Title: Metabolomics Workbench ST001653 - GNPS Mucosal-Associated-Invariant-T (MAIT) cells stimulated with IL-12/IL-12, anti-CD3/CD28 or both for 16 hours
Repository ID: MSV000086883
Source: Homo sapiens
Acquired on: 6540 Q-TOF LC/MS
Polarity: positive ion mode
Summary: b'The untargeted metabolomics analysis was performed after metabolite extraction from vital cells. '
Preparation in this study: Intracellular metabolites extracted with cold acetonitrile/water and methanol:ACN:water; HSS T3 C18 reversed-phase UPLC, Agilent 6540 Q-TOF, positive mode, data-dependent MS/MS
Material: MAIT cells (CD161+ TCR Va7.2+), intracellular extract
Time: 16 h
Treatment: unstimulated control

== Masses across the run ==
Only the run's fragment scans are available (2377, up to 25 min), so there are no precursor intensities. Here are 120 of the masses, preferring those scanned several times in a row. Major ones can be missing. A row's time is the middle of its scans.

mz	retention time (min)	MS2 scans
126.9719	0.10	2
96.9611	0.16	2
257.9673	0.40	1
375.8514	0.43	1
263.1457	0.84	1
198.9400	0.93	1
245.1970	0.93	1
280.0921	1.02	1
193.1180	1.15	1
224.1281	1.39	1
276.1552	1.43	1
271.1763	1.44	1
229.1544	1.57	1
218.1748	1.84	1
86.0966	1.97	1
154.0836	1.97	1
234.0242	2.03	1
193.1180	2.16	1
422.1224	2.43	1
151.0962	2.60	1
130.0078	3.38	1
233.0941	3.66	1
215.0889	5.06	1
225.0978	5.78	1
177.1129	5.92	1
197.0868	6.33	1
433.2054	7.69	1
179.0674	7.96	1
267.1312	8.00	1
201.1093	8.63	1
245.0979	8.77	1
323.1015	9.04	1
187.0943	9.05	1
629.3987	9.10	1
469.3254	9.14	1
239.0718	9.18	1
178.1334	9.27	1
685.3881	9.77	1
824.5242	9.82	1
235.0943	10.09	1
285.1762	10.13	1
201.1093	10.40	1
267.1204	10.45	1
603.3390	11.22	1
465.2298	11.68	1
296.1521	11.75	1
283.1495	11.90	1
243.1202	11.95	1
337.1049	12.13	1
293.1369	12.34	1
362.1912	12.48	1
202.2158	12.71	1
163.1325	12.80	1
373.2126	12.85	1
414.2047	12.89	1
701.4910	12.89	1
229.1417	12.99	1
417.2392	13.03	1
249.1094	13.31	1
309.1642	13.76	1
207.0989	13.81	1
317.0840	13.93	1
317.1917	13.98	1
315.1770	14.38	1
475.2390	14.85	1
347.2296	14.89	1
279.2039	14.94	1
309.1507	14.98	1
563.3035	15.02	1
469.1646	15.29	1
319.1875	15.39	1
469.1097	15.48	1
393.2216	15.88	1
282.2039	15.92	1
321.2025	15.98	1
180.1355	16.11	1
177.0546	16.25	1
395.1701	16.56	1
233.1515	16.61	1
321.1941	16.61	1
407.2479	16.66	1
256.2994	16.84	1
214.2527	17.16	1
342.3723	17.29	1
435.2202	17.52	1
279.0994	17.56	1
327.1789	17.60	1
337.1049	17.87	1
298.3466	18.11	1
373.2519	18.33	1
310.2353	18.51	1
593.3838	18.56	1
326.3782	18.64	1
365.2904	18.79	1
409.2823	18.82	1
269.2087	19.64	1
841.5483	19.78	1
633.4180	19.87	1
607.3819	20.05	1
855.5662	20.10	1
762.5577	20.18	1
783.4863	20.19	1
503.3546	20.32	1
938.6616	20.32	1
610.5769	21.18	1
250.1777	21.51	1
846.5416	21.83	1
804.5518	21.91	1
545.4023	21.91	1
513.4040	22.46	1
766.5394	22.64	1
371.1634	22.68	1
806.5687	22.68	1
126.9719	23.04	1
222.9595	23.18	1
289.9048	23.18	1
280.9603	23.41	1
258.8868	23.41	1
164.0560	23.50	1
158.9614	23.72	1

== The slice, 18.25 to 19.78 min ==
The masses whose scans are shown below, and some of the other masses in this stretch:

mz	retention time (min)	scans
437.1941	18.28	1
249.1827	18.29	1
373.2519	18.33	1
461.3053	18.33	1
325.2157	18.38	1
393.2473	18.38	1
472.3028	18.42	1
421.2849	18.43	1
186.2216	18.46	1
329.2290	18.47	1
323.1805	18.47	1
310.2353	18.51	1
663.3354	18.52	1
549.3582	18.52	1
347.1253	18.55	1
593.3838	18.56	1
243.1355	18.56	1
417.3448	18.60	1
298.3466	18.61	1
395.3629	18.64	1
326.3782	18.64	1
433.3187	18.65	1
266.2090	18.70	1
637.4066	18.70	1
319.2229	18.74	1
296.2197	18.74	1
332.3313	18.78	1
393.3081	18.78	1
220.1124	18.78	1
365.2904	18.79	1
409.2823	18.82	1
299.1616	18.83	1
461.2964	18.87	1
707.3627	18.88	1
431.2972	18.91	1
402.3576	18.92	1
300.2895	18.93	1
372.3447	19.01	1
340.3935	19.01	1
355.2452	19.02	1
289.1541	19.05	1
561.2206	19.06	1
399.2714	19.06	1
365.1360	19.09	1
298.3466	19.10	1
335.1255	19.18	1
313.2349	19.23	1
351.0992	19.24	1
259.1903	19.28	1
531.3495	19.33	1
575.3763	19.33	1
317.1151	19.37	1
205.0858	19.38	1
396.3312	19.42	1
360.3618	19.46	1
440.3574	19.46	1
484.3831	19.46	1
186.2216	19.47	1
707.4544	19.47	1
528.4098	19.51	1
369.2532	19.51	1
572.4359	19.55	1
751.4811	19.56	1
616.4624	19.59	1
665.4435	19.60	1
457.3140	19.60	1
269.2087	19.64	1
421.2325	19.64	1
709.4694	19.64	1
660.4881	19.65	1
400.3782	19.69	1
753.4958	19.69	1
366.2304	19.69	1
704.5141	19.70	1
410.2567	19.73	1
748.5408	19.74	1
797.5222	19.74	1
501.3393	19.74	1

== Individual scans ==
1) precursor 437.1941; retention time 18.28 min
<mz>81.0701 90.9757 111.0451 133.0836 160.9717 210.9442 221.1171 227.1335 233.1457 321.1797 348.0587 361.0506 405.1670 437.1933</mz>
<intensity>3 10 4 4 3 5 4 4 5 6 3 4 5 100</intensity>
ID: Ion formula probably C24H30NaO6+. The call may need more than this one scan.

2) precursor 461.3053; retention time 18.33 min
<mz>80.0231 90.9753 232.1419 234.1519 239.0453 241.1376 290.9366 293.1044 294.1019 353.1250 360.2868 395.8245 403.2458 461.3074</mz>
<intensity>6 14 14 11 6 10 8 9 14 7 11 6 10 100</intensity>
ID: Unassigned.

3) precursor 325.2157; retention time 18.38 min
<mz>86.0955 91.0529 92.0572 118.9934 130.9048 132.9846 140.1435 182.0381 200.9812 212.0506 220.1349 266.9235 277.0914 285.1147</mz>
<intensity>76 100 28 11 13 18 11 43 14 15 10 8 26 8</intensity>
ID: Small ions: 140.1435 C9H18N+, 86.0955 C5H12N+.

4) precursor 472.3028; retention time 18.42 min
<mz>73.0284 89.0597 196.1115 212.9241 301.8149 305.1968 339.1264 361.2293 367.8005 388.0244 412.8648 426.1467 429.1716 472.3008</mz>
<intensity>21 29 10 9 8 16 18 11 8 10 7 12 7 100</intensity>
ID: Small ions: 89.0597 C4H9O2+, 73.0284 C3H5O2+.

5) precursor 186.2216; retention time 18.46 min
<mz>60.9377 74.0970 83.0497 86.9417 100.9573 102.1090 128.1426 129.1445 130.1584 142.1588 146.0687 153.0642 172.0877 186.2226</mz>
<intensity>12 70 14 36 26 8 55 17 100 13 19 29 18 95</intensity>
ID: Composition C12H28N+; not identified further. (p = 0.99).
Assigned peaks: 74.0970 = C4H12N+ (C8H16 lost); 128.1426 = C8H18N+ (C4H10 lost); 130.1584 = C8H20N+ (C4H8 lost); 142.1588 = C9H20N+ (C3H8 lost); 186.2226 = precursor

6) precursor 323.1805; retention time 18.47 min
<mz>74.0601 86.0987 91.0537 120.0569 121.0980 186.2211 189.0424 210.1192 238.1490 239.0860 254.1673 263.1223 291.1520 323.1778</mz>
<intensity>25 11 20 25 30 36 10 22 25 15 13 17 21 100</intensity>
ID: Small ions: 91.0537 C7H7+, 74.0601 C3H8NO+.

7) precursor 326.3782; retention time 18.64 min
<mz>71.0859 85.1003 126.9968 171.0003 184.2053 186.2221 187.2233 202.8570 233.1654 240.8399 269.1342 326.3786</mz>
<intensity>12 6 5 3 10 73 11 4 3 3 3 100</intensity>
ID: Composition C22H48N+; not identified further. (p = 1.00). Class: Organonitrogen compounds.
Assigned peaks: 71.0859 = C5H11+; 85.1003 = C6H13+; 184.2053 = C12H26N+ (C10H22 lost); 186.2221 = C12H28N+ (C10H20 lost); 326.3786 = precursor

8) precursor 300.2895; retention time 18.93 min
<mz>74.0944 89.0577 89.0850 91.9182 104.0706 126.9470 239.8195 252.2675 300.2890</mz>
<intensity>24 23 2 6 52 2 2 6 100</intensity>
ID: Composition C18H38NO2+; not identified further. (p = 0.97).
Assigned peaks: 104.0706 = C4H10NO2+ (C14H28 lost); 252.2675 = C17H34N+ (CH4O2 lost); 300.2890 = precursor

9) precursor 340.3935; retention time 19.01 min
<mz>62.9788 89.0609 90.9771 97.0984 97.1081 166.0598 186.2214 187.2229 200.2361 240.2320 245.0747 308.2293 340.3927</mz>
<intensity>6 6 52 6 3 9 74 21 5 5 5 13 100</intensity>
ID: Ion formula probably C23H50N+.

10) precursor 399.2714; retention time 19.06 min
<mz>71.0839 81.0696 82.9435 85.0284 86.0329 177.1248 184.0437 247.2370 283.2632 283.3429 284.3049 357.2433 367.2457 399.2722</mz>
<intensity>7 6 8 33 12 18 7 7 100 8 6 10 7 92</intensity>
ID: Small ions: 85.0284 C4H5O2+, 81.0696 C6H9+.

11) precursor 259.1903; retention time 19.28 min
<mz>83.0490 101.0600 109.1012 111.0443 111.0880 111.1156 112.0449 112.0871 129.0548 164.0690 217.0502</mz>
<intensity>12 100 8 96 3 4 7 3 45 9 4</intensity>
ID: Ion C14H27O4+, likely [M+H]+ of C14H26O4; structure open. (p = 0.99).
Assigned peaks: 83.0490 = C5H7O+ (C9H20O3 lost); 101.0600 = C5H9O2+ (C9H18O2 lost); 109.1012 = C8H13+ (C6H14O4 lost); 111.0443 = C6H7O2+; 129.0548 = C6H9O3+ (C8H18O lost)
Candidates for C14H26O4 [M+H]+, with the chance of each: 25% Diisobutyl adipate, CC(C)COC(=O)CCCCC(=O)OCC(C)C; 14% dibutyladipate, CCCCOC(=O)CCCCC(=O)OCCCC; 61% none of these

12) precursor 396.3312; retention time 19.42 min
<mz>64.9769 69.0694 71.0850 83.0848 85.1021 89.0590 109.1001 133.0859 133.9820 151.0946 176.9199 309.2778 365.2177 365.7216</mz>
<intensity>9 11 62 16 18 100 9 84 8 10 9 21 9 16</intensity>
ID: Ion C20H46NO6+, likely [M+NH4]+ of C20H42O6; structure open. (p = 0.90).
Assigned peaks: 69.0694 = C5H9+; 71.0850 = C5H11+; 83.0848 = C6H11+; 85.1021 = C6H13+; 89.0590 = C4H9O2+; 133.0859 = C6H13O3+
Candidates for C20H42O6 [M+NH4]+, with the chance of each: 14% 2-[2-[2-[2-(2-decoxyethoxy)ethoxy]ethoxy]ethoxy]ethanol, CCCCCCCCCCOCCOCCOCCOCCOCCO; 13% CCCCCCCCC(C)OCCOCCOCCOCCOCCO; 4% CCCCCCC(C)CCOCCOCCOCCOCCOCCO; 3% CCCCCCCC(CC)OCCOCCOCCOCCOCCO; 66% none of these

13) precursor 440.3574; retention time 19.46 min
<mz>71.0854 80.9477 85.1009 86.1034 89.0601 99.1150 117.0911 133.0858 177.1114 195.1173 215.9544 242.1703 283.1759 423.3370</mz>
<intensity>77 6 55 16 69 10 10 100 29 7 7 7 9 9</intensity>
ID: Tentatively CCCCCCCCCCOCCOCCOCCOCCOCCOCCO or a related isomer (C22H46O7, [M+NH4]+). (p = 0.60). Class: Organooxygen compounds.
Assigned peaks: 71.0854 = C5H11+; 85.1009 = C6H13+; 89.0601 = C4H9O2+; 117.0911 = C6H13O2+; 133.0858 = C6H13O3+; 177.1114 = C8H17O4+; 283.1759 = C12H27O7+ (C10H23N lost)

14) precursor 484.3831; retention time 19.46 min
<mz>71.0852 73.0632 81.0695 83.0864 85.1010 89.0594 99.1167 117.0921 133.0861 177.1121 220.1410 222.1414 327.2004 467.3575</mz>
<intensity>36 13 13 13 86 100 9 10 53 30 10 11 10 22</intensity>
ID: Tentatively CCCCCCCCCCOCCOCCOCCOCCOCCOCCOCCO or a related isomer (C24H50O8, [M+NH4]+). (p = 0.63).
Assigned peaks: 71.0852 = C5H11+; 81.0695 = C6H9+; 83.0864 = C6H11+; 85.1010 = C6H13+; 89.0594 = C4H9O2+; 99.1167 = C7H15+; 133.0861 = C6H13O3+; 177.1121 = C8H17O4+; 327.2004 = C14H31O8+ (C10H23N lost); 467.3575 = C24H51O8+ (NH3 lost)

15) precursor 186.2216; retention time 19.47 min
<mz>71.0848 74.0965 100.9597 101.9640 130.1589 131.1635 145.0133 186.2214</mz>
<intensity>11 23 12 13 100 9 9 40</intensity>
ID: Composition C12H28N+; not identified further. This scan alone may not settle the call. (p = 0.98).
Assigned peaks: 71.0848 = C5H11+ (C7H17N lost); 74.0965 = C4H12N+ (C8H16 lost); 130.1589 = C8H20N+ (C4H8 lost); 186.2214 = precursor

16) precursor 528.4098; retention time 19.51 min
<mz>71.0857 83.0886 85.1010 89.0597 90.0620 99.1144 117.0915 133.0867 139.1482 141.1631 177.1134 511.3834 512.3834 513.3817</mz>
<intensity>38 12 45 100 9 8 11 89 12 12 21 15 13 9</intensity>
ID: Tentatively CCCCCCCCCCOCCOCCOCCOCCOCCOCCOCCOCCO or a related isomer (C26H54O9, [M+NH4]+). (p = 0.67). Class: Organooxygen compounds.
Assigned peaks: 71.0857 = C5H11+; 85.1010 = C6H13+; 89.0597 = C4H9O2+; 117.0915 = C6H13O2+; 133.0867 = C6H13O3+; 139.1482 = C10H19+; 141.1631 = C10H21+; 511.3834 = C26H55O9+ (NH3 lost)

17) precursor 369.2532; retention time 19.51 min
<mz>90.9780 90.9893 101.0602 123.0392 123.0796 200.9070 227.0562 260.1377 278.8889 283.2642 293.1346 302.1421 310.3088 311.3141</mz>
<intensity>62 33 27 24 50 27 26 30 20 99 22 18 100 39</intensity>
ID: Small ions: 101.0602 C5H9O2+.

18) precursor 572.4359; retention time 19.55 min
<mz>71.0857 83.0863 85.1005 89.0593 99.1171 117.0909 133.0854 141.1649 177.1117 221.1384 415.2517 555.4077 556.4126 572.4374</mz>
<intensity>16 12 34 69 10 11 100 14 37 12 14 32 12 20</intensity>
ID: Tentatively CCCCCCCCCCOCCOCCOCCOCCOCCOCCOCCOCCOCCO or a related isomer (C28H58O10, [M+NH4]+). (p = 0.53).
Assigned peaks: 71.0857 = C5H11+; 83.0863 = C6H11+; 85.1005 = C6H13+; 89.0593 = C4H9O2+; 99.1171 = C7H15+; 117.0909 = C6H13O2+; 133.0854 = C6H13O3+; 177.1117 = C8H17O4+; 221.1384 = C10H21O5+; 415.2517 = C18H39O10+ (C10H23N lost); 555.4077 = C28H59O10+ (NH3 lost); 572.4374 = precursor

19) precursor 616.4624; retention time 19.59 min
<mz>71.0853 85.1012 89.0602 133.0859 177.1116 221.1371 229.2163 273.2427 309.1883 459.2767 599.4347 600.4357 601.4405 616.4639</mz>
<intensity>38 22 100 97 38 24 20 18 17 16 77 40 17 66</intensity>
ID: Ion C30H66NO11+, likely [M+NH4]+ of C30H62O11; structure open. (p = 0.95).
Assigned peaks: 71.0853 = C5H11+; 85.1012 = C6H13+; 89.0602 = C4H9O2+; 133.0859 = C6H13O3+; 177.1116 = C8H17O4+; 221.1371 = C10H21O5+; 229.2163 = C14H29O2+; 273.2427 = C16H33O3+; 599.4347 = C30H63O11+ (NH3 lost); 616.4639 = precursor
Candidates for C30H62O11 [M+NH4]+, with the chance of each: 46% CCCCCCCCCCOCCOCCOCCOCCOCCOCCOCCOCCOCCOCCO; 54% none of these

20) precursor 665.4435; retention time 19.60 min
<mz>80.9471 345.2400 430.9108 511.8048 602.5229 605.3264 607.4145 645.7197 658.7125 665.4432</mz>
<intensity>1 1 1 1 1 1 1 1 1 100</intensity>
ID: Composition C32H66NaO12+; not identified further. Another ion of the same compound would help confirm this.

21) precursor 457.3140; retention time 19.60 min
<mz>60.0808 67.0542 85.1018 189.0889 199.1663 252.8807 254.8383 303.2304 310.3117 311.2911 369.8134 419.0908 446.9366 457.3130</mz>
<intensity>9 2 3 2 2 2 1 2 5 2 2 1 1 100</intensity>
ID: Small ions: 85.1018 C6H13+, 67.0542 C5H7+, 60.0808 C3H10N+.

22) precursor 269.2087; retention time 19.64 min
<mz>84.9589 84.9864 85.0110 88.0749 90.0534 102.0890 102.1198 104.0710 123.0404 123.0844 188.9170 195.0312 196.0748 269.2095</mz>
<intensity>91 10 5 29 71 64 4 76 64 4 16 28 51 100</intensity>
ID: No confident match or formula.

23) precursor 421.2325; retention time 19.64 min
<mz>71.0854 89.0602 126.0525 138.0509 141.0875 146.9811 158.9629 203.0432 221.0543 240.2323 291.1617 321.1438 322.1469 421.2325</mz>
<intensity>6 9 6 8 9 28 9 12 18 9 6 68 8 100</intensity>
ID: Tentatively Tri(butoxyethyl)phosphate, CCCCOCCOP(=O)(OCCOCCCC)OCCOCCCC (C18H39O7P, [M+Na]+). (p = 0.62). Class: Organic phosphoric acids and derivatives.
Assigned peaks: 71.0854 = C5H11+; 89.0602 = C4H9O2+; 141.0875 = C6H14NaO2+; 146.9811 = C2H5NaO4P+; 203.0432 = C6H13NaO4P+; 221.0543 = C6H15NaO5P+; 321.1438 = C12H27NaO6P+ (C6H12O lost); 421.2325 = precursor
Candidates for C18H39O7P [M+Na]+, with the chance of each: 71% Tri(butoxyethyl)phosphate, CCCCOCCOP(=O)(OCCOCCCC)OCCOCCCC; 29% none of these

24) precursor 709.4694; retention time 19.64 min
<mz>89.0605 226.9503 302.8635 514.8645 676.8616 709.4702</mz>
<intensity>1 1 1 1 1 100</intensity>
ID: Ion formula probably C34H70NaO13+. Another ion of the same compound would help confirm this.

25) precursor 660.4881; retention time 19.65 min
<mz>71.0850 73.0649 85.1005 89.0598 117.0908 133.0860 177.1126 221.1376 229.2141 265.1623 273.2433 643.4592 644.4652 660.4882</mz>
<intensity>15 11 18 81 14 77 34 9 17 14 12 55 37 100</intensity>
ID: Ion C32H70NO12+, likely [M+NH4]+ of C32H66O12; structure open. (p = 0.94).
Assigned peaks: 71.0850 = C5H11+; 73.0649 = C4H9O+; 85.1005 = C6H13+; 89.0598 = C4H9O2+; 117.0908 = C6H13O2+; 133.0860 = C6H13O3+; 177.1126 = C8H17O4+; 221.1376 = C10H21O5+; 273.2433 = C16H33O3+; 643.4592 = C32H67O12+ (NH3 lost); 660.4882 = precursor
Candidates for C32H66O12 [M+NH4]+, with the chance of each: 44% CCCCCCCCCCOCCOCCOCCOCCOCCOCCOCCOCCOCCOCCOCCO; 56% none of these

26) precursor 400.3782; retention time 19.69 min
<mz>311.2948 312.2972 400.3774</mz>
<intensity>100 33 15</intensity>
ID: Ion formula probably C24H50NO3+. This scan alone may not settle the call. (p = 0.84).
Assigned peaks: 311.2948 = C20H39O2+ (C4H11NO lost); 400.3774 = precursor
Candidates for C24H50NO3 [M]+, with the chance of each: 33% 2-hydroxyethyl-dimethyl-(2-octadecanoyloxyethyl)azanium, CCCCCCCCCCCCCCCCCC(=O)OCC[N+](C)(C)CCO; 67% none of these

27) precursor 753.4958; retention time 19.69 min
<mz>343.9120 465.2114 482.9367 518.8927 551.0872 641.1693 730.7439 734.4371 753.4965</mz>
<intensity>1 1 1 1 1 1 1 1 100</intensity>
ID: Composition C36H74NaO14+; not identified further. Another ion of the same compound would help confirm this.

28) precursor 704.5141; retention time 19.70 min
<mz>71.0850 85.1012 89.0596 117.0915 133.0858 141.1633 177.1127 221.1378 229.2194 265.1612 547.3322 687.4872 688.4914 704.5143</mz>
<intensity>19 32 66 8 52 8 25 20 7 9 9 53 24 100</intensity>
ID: Ion C34H74NO13+, likely [M+NH4]+ of C34H70O13; structure open. (p = 0.81). Class: Organooxygen compounds.
Assigned peaks: 71.0850 = C5H11+; 85.1012 = C6H13+; 89.0596 = C4H9O2+; 117.0915 = C6H13O2+; 133.0858 = C6H13O3+; 141.1633 = C10H21+; 177.1127 = C8H17O4+; 221.1378 = C10H21O5+; 547.3322 = C24H51O13+ (C10H23N lost); 687.4872 = C34H71O13+ (NH3 lost); 704.5143 = precursor
Candidates for C34H70O13 [M+NH4]+, with the chance of each: 49% CCCCCCCCCCOCCOCCOCCOCCOCCOCCOCCOCCOCCOCCOCCOCCO; 51% none of these

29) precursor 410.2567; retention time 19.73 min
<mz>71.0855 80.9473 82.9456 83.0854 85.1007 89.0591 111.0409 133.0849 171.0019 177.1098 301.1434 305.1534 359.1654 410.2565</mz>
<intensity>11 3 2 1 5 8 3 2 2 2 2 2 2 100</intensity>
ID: Small ions: 89.0591 C4H9O2+, 85.1007 C6H13+, 83.0854 C6H11+, 71.0855 C5H11+.

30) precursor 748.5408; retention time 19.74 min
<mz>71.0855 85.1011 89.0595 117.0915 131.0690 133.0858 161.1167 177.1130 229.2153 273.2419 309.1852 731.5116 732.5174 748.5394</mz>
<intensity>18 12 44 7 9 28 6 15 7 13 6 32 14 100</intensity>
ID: Tentatively CCCCCCCCCCOCCOCCOCCOCCOCCOCCOCCOCCOCCOCCOCCOCCOCCO or a related isomer (C36H74O14, [M+NH4]+). (p = 0.51).
Assigned peaks: 71.0855 = C5H11+; 85.1011 = C6H13+; 89.0595 = C4H9O2+; 117.0915 = C6H13O2+; 133.0858 = C6H13O3+; 161.1167 = C8H17O3+; 177.1130 = C8H17O4+; 229.2153 = C14H29O2+; 273.2419 = C16H33O3+; 309.1852 = C21H25O2+; 731.5116 = C36H75O14+ (NH3 lost); 748.5394 = precursor
Candidates for C36H74O14 [M+NH4]+, with the chance of each: 40% CCCCCCCCCCOCCOCCOCCOCCOCCOCCOCCOCCOCCOCCOCCOCCOCCO; 60% none of these

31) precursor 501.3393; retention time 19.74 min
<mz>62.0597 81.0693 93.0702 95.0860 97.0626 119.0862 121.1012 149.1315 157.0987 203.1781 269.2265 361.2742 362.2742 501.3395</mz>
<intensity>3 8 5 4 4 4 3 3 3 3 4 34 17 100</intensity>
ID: Small ions: 149.1315 C11H17+, 121.1012 C9H13+, 119.0862 C9H11+, 95.0860 C7H11+, 93.0702 C7H9+, 81.0693 C6H9+, 62.0597 C2H8NO+.

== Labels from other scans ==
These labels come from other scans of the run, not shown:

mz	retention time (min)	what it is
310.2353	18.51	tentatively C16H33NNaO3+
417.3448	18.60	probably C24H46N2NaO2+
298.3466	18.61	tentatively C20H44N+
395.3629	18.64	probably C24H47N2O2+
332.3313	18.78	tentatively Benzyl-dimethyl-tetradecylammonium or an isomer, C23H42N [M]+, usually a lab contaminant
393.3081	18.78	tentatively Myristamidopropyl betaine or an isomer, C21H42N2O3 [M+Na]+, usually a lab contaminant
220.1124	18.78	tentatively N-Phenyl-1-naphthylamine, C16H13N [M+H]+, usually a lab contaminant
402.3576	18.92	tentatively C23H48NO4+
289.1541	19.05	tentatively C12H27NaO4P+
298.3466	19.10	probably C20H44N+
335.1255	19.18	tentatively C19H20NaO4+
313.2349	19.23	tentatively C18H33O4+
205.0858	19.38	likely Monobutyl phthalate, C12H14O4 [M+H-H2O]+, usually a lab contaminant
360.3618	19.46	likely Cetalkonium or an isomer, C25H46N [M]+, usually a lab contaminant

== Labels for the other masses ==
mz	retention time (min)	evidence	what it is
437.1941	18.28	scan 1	tentatively C24H30NaO6+
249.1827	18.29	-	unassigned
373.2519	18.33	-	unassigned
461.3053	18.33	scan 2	unassigned
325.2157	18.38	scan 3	unassigned
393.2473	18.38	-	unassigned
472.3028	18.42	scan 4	unassigned
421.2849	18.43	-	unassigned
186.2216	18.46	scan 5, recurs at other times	C12H28N+ (perhaps background, or a peak's tail)
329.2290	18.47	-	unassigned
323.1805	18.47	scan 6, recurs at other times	unassigned (perhaps background, or a peak's tail)
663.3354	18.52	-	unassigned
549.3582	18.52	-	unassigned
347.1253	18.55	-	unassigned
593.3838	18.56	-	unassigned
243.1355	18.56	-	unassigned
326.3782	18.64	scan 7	C22H48N+
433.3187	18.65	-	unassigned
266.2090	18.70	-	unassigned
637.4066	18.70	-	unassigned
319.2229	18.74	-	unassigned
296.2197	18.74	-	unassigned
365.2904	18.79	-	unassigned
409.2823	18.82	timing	probably [M+K]+ of the molecule that gives 393.3081 (tentatively Myristamidopropyl betaine or an isomer), usually a lab contaminant
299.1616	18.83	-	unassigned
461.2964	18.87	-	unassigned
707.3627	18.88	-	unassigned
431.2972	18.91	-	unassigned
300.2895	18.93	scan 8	C18H38NO2+
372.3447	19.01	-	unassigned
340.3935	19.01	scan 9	tentatively C23H50N+
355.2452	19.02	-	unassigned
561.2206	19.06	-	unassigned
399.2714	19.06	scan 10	unassigned
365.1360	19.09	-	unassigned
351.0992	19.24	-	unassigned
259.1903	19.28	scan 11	probably C14H26O4 [M+H]+
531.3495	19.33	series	likely an ethoxylated polymer, in a series 44.026 Da apart in neutral mass
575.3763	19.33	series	likely an ethoxylated polymer, in a series 44.026 Da apart in neutral mass
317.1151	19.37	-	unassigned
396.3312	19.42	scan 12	probably C20H42O6 [M+NH4]+, in a PEG-type series, so probably a contaminant
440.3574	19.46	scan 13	tentatively CCCCCCCCCCOCCOCCOCCOCCOCCOCCO or an isomer, C22H46O7 [M+NH4]+, usually a lab contaminant
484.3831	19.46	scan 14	tentatively CCCCCCCCCCOCCOCCOCCOCCOCCOCCOCCO or an isomer, C24H50O8 [M+NH4]+, usually a lab contaminant
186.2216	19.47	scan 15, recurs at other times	probably C12H28N+ (perhaps background, or a peak's tail)
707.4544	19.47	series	likely an ethoxylated polymer, in a series 44.026 Da apart in neutral mass
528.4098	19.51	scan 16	tentatively CCCCCCCCCCOCCOCCOCCOCCOCCOCCOCCOCCO or an isomer, C26H54O9 [M+NH4]+, usually a lab contaminant
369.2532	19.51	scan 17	unassigned
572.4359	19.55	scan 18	tentatively CCCCCCCCCCOCCOCCOCCOCCOCCOCCOCCOCCOCCO or an isomer, C28H58O10 [M+NH4]+, usually a lab contaminant
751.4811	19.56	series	likely an ethoxylated polymer, in a series 44.026 Da apart in neutral mass
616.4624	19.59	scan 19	probably C30H62O11 [M+NH4]+, in a PEG-type series, so probably a contaminant
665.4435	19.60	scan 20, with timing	probably [M+Na]+ of the molecule that gives 660.4881 (C32H66O12), in a PEG-type series, so probably a contaminant
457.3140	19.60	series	likely an ethoxylated polymer, in a series 44.026 Da apart in neutral mass
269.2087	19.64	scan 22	unassigned
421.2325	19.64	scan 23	tentatively Tri(butoxyethyl)phosphate, C18H39O7P [M+Na]+, usually a lab contaminant
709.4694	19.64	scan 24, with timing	probably [M+Na]+ of the molecule that gives 704.5141 (C34H70O13), in a PEG-type series, so probably a contaminant
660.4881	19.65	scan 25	probably C32H66O12 [M+NH4]+, in a PEG-type series, so probably a contaminant
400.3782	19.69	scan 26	tentatively C24H50NO3+
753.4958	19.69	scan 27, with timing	probably [M+Na]+ of the molecule that gives 748.5408 (C36H74O14), usually a lab contaminant
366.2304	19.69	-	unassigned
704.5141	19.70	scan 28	probably C34H70O13 [M+NH4]+, in a PEG-type series, so probably a contaminant
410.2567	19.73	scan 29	unassigned
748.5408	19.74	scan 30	tentatively CCCCCCCCCCOCCOCCOCCOCCOCCOCCOCCOCCOCCOCCOCCOCCOCCO or an isomer, C36H74O14 [M+NH4]+, usually a lab contaminant
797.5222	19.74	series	likely an ethoxylated polymer, in a series 44.026 Da apart in neutral mass
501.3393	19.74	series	likely an ethoxylated polymer, in a series 44.026 Da apart in neutral mass

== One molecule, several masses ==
- At 18.78 min, 2 masses probably come from one molecule, tentatively Myristamidopropyl betaine or an isomer (C21H42N2O3), usually a lab contaminant: 393.3081 [M+Na]+ and 409.2823 [M+K]+.
- At 19.65 min, 2 masses probably come from one molecule, C32H66O12, in a PEG-type series, so probably a contaminant: 660.4881 [M+NH4]+ and 665.4435 [M+Na]+.
- At 19.70 min, 2 masses probably come from one molecule, C34H70O13, in a PEG-type series, so probably a contaminant: 704.5141 [M+NH4]+ and 709.4694 [M+Na]+.
- At 19.74 min, 2 masses probably come from one molecule, tentatively CCCCCCCCCCOCCOCCOCCOCCOCCOCCOCCOCCOCCOCCOCCOCCOCCO or an isomer (C36H74O14), usually a lab contaminant: 748.5408 [M+NH4]+ and 753.4958 [M+Na]+.